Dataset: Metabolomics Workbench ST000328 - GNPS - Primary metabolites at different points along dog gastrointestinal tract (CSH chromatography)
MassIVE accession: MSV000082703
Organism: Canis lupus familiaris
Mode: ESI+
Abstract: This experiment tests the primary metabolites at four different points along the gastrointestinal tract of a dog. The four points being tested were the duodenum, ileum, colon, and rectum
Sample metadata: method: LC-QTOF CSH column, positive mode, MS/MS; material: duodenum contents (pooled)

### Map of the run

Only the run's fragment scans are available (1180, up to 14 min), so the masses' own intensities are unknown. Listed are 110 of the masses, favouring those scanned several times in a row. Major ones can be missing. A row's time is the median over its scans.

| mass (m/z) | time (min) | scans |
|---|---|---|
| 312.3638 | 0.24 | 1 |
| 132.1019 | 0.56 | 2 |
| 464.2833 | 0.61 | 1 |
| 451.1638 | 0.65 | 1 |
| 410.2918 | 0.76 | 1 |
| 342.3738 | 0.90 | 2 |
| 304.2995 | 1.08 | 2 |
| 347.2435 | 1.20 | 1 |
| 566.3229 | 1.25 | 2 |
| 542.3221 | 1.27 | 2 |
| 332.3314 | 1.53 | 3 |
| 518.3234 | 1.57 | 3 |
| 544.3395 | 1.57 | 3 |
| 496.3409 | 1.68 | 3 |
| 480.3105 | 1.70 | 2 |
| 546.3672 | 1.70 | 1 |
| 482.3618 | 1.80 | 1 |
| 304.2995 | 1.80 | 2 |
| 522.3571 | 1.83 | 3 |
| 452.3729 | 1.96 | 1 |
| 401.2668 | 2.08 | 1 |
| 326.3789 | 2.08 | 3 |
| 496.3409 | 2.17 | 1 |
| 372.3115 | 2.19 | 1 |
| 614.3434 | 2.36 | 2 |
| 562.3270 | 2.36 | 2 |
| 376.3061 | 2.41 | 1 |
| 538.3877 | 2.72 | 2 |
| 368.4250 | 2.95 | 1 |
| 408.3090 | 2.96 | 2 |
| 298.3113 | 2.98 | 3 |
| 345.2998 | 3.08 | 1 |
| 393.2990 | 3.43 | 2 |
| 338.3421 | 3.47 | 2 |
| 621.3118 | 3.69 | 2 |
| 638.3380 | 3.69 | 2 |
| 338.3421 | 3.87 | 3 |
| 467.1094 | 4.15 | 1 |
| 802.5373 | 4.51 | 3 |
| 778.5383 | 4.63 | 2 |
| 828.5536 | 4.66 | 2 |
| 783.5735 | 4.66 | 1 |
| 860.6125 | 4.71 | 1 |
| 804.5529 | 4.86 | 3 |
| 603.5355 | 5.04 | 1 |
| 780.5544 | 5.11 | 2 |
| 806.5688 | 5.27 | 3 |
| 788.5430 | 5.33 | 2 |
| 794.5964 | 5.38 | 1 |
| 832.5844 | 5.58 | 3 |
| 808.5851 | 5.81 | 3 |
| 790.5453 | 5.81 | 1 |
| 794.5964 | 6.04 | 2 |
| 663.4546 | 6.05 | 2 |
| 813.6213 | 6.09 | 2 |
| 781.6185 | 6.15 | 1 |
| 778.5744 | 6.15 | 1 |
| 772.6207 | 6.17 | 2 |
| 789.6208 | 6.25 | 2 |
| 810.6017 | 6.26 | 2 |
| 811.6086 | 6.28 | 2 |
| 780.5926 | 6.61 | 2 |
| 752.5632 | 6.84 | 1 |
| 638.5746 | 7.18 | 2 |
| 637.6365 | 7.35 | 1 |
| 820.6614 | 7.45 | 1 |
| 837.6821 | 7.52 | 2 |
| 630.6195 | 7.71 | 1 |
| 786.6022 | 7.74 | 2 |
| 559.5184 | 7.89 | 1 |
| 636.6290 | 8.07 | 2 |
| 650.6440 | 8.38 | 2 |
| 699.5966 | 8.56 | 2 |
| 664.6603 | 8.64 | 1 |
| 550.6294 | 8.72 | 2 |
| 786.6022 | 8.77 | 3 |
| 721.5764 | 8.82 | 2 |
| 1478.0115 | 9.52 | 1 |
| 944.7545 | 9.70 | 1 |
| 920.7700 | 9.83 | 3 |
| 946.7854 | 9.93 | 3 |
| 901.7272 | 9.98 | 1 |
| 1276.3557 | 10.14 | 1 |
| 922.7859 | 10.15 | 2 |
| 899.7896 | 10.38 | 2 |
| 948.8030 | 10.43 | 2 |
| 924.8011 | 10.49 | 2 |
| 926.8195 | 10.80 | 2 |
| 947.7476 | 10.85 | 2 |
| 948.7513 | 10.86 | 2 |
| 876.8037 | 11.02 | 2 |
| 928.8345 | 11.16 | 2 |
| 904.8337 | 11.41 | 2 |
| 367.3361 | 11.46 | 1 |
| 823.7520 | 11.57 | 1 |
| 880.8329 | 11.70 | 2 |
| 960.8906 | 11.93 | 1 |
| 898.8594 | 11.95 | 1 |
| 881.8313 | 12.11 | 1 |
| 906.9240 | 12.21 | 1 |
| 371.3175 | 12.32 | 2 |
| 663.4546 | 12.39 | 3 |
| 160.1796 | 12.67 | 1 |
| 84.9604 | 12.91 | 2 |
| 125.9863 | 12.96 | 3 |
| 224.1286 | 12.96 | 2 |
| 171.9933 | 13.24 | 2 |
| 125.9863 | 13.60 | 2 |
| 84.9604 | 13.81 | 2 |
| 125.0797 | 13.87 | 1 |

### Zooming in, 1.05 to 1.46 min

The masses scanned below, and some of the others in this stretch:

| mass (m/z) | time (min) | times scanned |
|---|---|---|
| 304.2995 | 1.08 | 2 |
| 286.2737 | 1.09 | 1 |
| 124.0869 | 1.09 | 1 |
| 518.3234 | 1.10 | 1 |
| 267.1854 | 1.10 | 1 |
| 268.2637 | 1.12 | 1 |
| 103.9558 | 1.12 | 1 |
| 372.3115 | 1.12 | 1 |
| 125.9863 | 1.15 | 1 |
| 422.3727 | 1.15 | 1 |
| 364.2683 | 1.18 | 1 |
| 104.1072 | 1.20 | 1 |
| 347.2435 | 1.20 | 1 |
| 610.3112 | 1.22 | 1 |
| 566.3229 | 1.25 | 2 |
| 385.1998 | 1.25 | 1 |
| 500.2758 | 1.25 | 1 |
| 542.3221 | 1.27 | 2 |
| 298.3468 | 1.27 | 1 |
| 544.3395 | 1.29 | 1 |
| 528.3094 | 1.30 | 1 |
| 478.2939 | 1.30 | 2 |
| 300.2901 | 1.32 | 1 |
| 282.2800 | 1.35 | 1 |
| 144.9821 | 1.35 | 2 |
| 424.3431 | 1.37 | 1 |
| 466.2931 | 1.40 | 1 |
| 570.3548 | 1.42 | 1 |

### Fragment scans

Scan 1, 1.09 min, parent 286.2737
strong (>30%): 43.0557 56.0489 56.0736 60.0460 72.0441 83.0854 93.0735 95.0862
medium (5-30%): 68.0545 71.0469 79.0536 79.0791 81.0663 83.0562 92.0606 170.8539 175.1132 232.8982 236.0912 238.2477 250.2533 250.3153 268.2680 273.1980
C17H36NO2+; most likely C17H35NO2 as [M+H]+. No structure assigned.
Fragment ions: 250.2533 C17H32N+ (2 H2O lost); 95.0862 C7H11+; 83.0854 C6H11+; 79.0536 C6H7+; 72.0441 C3H6NO+; 56.0489 C3H6N+

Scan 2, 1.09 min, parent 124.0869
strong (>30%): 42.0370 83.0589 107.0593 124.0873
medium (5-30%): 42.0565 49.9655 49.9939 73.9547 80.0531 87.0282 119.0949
Ion formula C6H10N3+; adduct and structure open. This scan alone may not settle the call. Much of the strong signal is not assigned to this ion.

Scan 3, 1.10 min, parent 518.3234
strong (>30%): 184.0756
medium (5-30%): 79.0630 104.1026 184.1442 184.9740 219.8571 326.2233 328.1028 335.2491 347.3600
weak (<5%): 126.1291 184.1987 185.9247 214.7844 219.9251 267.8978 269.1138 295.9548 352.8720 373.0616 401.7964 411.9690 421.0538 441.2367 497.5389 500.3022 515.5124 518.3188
A weak lead: LPC 18:3, C26H48NO7P, [M+H]+.
Fragment ions: 518.3188 C26H49NO7P+ precursor; 269.1138 C10H22O6P+; 184.0756 C12H10NO+

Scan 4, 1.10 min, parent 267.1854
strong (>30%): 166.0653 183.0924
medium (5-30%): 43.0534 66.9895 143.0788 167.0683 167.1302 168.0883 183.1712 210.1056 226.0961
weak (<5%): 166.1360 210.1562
Tentative formulas, best first: C18H23N2+ 0.78. Top candidate: [M+H]+ of C18H22N2. Under C18H23N2+: fragment formulas: 183.0924 C12H11N2+, 166.0653 C12H8N+, 43.0534 C3H7+.

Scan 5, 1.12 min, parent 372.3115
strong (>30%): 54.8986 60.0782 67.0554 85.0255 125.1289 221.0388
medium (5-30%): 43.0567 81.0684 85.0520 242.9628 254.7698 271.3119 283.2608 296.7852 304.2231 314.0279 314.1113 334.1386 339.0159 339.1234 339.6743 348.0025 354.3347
Ion formula probably C21H42NO4+. Much of the strong signal is not assigned to this ion.

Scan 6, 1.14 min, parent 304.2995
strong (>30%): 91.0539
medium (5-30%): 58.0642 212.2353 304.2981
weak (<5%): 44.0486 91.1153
Ion formula probably C21H38N+. The call may need more than this one scan.
Fragment ions: 304.2981 C21H38N+ precursor; 91.0539 C7H7+; 58.0642 C3H8N+; 44.0486 C2H6N+
Candidates for C21H38N [M]+, with the chance of each: Benzododecinium, CCCCCCCCCCCC[N+](C)(C)Cc1ccccc1 0.47; none of these 0.53

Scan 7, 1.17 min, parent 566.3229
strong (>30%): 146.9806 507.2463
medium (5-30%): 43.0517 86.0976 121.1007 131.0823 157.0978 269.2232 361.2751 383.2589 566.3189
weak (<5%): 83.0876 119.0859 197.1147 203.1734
Ion formula C28H50NNaO7P+; adduct and structure open. Likely class: Glycerophospholipids.
Fragment ions: 566.3189 C28H50NNaO7P+ precursor; 507.2463 C25H41NaO7P+ (C3H9N lost); 383.2589 C25H35O3+; 361.2751 C23H37O3+; 121.1007 C9H13+; 119.0859 C9H11+

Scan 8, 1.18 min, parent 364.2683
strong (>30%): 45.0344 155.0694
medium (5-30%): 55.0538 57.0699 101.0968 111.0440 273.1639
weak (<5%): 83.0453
C18H38NO6+; most likely C18H34O6 as [M+NH4]+. No structure assigned. Likely class: Fatty Acyls.
Fragment ions: 155.0694 C8H11O3+; 111.0440 C6H7O2+; 101.0968 C6H13O+; 57.0699 C4H9+; 55.0538 C4H7+; 45.0344 C2H5O+
Candidates for C18H34O6 [M+NH4]+, with the chance of each: bis(2-butoxyethyl) hexanedioate, CCCCOCCOC(=O)CCCCC(=O)OCCOCCCC 0.43; 6-O-[2-(2-butoxyethoxy)ethyl] 1-O-butyl hexanedioate, CCCCOCCOCCOC(=O)CCCCC(=O)OCCCC 0.08; 6-(3,3-dibutoxybutan-2-yloxy)-6-oxohexanoic acid, CCCCOC(C)(OCCCC)C(C)OC(=O)CCCCC(=O)O 0.03; bis(1-butoxyethyl) hexanedioate, CCCCOC(C)OC(=O)CCCCC(=O)OC(C)OCCCC 0.03; none of these 0.43

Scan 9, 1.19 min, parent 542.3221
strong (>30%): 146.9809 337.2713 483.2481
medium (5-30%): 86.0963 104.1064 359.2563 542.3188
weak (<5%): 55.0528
C26H50NNaO7P+; most likely C26H50NO7P as [M+Na]+. No structure assigned. Likely class: Glycerophospholipids.
Fragment ions: 542.3188 C26H50NNaO7P+ precursor; 483.2481 C23H41NaO7P+ (C3H9N lost); 337.2713 C19H38NaO3+; 146.9809 C2H5NaO4P+; 104.1064 C5H14NO+; 86.0963 C5H12N+

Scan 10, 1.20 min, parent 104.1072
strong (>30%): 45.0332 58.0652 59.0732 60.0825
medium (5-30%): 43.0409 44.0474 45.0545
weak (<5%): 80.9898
Level 2: Choline | C5H14NO | [M]+ | C[N+](C)(C)CCO Isomers are not excluded. Belongs to Organonitrogen compounds.
Fragment ions: 58.0652 C3H8N+ dimethyliminium; 45.0332 C2H5O+ (C3H9N lost)

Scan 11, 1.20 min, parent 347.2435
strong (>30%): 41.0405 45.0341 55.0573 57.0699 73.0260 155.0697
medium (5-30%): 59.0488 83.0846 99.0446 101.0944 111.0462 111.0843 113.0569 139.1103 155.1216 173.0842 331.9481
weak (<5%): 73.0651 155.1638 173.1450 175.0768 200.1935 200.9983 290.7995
Comes out with scan 8, and together they fit one molecule, C18H34O6, as [M+NH4]+ there and [M+H]+ here. [M+H]+ of C18H34O6; best candidate, uncertain: bis(2-butoxyethyl) hexanedioate, CCCCOCCOC(=O)CCCCC(=O)OCCOCCCC. This scan alone may not settle the call.
Fragment ions: 155.0697 C8H11O3+; 99.0446 C5H7O2+; 83.0846 C6H11+; 59.0488 C3H7O+; 57.0699 C4H9+; 45.0341 C2H5O+
Candidates for C18H34O6 [M+H]+, with the chance of each: bis(2-butoxyethyl) hexanedioate, CCCCOCCOC(=O)CCCCC(=O)OCCOCCCC 0.50; bis(2-butan-2-yloxyethyl) hexanedioate, CCC(C)OCCOC(=O)CCCCC(=O)OCCOC(C)CC 0.03; 6-O-[2-(2-butoxyethoxy)ethyl] 1-O-butyl hexanedioate, CCCCOCCOCCOC(=O)CCCCC(=O)OCCCC 0.03; none of these 0.44

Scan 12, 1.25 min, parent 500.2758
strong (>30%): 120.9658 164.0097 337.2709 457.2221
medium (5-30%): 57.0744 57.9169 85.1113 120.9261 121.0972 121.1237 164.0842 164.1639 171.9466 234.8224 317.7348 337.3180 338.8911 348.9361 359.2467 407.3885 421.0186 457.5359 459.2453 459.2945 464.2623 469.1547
A weak lead: LPE 18:2, C23H44NO7P, [M+Na]+.
Fragment ions: 337.2709 C19H38NaO3+

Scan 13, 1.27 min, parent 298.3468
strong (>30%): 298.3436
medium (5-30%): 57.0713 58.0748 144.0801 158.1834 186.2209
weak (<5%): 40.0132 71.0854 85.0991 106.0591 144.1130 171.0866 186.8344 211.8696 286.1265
By mass alone: 71.0854 C5H11+.

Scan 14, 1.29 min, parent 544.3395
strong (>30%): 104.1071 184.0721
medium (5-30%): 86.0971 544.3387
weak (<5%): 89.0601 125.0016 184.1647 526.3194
Level 3: LPC 20:4 | C28H50NO7P | [M+H]+. The chain is known only by its carbons and double bonds.
Fragment ions: 544.3387 C28H51NO7P+ precursor; 104.1071 C5H14NO+; 86.0971 C5H12N+

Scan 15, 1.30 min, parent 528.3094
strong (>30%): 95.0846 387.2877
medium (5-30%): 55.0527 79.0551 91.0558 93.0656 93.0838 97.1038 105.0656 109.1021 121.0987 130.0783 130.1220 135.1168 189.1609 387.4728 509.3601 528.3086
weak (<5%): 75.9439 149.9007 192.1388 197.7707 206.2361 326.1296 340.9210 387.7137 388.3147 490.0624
Fragments are those of a lysophosphatidylethanolamine. Mass fits LPE 22:5, C27H46NO7P, as [M+H]+. Double-bond position and branching are not determined.
Fragment ions: 528.3086 C27H47NO7P+ precursor; 387.2877 C25H39O3+; 135.1168 C10H15+; 130.1220 C7H16NO+; 109.1021 C8H13+; 95.0846 C7H11+; 79.0551 C6H7+

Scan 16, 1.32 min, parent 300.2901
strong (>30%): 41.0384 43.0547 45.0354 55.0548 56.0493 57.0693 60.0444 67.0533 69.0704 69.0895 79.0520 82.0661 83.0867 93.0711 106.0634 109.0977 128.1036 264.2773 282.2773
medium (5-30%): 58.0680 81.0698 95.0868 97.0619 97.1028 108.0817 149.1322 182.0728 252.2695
Ion formula C18H38NO2+; adduct and structure open.
Fragment ions: 252.2695 C17H34N+ (CH4O2 lost); 149.1322 C11H17+; 108.0817 C7H10N+; 82.0661 C5H8N+; 81.0698 C6H9+; 69.0704 C5H9+; 67.0533 C5H7+; 60.0444 C2H6NO+; 57.0693 C4H9+; 56.0493 C3H6N+; 55.0548 C4H7+; 43.0547 C3H7+; 41.0384 C3H5+

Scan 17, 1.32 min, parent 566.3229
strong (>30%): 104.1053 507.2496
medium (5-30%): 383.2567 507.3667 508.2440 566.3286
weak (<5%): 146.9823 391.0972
Comes out with scan 14, and the two masses fit one molecule, C28H50NO7P, as [M+H]+ there and [M+Na]+ here. Likely the lipid LPC 20:4 (C28H50NO7P, [M+Na]+).
Fragment ions: 566.3286 C28H50NNaO7P+ precursor; 508.2440 C24H40NNaO7P+ (C4H10 lost); 507.2496 C25H41NaO7P+ (C3H9N lost)

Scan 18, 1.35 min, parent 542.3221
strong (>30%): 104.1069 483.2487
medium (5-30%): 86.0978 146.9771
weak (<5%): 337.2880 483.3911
C26H50NNaO7P+; most likely C26H50NO7P as [M+Na]+. No structure assigned. Likely class: Glycerophospholipids.
Fragment ions: 483.2487 C23H41NaO7P+ (C3H9N lost); 104.1069 C5H14NO+

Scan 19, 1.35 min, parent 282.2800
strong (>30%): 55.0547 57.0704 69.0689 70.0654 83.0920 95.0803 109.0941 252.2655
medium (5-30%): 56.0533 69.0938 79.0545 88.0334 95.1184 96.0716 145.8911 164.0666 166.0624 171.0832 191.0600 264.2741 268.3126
C18H36NO+; most likely C18H35NO as [M+H]+. No structure assigned.

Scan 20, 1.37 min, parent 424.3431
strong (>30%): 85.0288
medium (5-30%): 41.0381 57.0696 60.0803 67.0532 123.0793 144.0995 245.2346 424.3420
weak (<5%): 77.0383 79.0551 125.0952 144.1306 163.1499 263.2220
Ion formula C25H46NO4+; adduct and structure open. Likely class: Fatty Acyls.
Fragment ions: 424.3420 C25H46NO4+ precursor; 125.0952 C8H13O+; 85.0288 C4H5O2+; 77.0383 C6H5+; 60.0803 C3H10N+; 57.0696 C4H9+; 41.0381 C3H5+

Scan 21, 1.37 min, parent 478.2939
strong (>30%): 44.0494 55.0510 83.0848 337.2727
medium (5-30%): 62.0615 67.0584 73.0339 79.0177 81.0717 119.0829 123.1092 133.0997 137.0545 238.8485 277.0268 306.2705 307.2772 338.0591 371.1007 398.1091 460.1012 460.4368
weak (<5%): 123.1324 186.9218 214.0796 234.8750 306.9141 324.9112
Appears at about the same time as scan 12, and the two masses fit one molecule, C23H44NO7P, as [M+Na]+ there and [M+H]+ here. LPE 18:2, C23H44NO7P, [M+H]+; lysophosphatidylethanolamine by its class-specific fragments. Double-bond position and branching are not determined.
Fragment ions: 337.2727 C21H37O3+; 83.0848 C6H11+; 79.0177 C5H3O+; 44.0494 C2H6N+

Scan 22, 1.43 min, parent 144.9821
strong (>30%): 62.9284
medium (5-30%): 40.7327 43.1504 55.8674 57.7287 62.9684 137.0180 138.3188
Ion formula probably C2H7ClO3P+. Much of the strong signal is not assigned to this ion.

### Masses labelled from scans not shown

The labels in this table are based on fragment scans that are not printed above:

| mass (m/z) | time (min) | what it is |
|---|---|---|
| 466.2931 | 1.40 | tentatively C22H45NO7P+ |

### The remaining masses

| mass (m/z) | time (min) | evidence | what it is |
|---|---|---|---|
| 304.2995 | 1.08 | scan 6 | tentatively C21H38N+ |
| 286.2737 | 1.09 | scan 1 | probably C17H35NO2 [M+H]+ |
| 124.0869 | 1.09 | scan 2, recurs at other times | probably C6H10N3+ (the spectrum may be mixed) (perhaps background, or a peak's tail) |
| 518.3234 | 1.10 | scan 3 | tentatively LPC 18:3, C26H48NO7P [M+H]+ |
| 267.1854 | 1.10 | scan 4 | unassigned |
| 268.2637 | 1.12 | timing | probably [M+H-H2O]+ of the molecule that gives 286.2737 (C17H35NO2) |
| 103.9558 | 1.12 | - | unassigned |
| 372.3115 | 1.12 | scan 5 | tentatively C21H42NO4+ (the spectrum may be mixed) |
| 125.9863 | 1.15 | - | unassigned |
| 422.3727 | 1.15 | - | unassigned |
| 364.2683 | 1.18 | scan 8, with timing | probably [M+NH4]+ of the molecule that gives 347.2435 (tentatively bis(2-butoxyethyl) hexanedioate), usually a lab contaminant |
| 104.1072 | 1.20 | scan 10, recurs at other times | putatively Choline, C5H14NO [M]+ (perhaps background, or a peak's tail) |
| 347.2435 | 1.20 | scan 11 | tentatively bis(2-butoxyethyl) hexanedioate, C18H34O6 [M+H]+, usually a lab contaminant |
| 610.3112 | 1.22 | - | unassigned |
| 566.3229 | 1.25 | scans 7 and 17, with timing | probably [M+Na]+ of the molecule that gives 544.3395 (LPC 20:4) |
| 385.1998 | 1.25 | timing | probably [M+K]+ of the molecule that gives 347.2435 (tentatively bis(2-butoxyethyl) hexanedioate), usually a lab contaminant |
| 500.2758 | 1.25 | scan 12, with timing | probably [M+Na]+ of the molecule that gives 478.2939 (LPE 18:2) |
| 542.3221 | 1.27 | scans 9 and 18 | probably C26H50NO7P [M+Na]+ |
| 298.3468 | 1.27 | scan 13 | unassigned |
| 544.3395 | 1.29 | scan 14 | LPC 20:4, C28H50NO7P [M+H]+ |
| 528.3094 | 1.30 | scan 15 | LPE 22:5, C27H46NO7P [M+H]+ |
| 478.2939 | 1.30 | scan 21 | LPE 18:2, C23H44NO7P [M+H]+ |
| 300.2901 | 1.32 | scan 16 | C18H38NO2+ |
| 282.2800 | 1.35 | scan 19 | probably C18H35NO [M+H]+ |
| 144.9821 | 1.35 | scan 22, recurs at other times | tentatively C2H7ClO3P+ (the spectrum may be mixed) (perhaps background, or a peak's tail) |
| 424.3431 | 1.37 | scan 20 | C25H46NO4+ |
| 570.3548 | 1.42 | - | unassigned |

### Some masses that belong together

- At 1.09 min, 2 masses probably come from one molecule, C17H35NO2: 286.2737 [M+H]+ and 268.2637 [M+H-H2O]+.
- At 1.20 min, 3 masses probably come from one molecule, tentatively bis(2-butoxyethyl) hexanedioate (C18H34O6), usually a lab contaminant: 347.2435 [M+H]+, 364.2683 [M+NH4]+ and 385.1998 [M+K]+.
- At 1.29 min, 2 masses probably come from one molecule, LPC 20:4 (C28H50NO7P): 544.3395 [M+H]+ and 566.3229 [M+Na]+.
- At 1.30 min, 2 masses probably come from one molecule, LPE 18:2 (C23H44NO7P): 478.2939 [M+H]+ and 500.2758 [M+Na]+.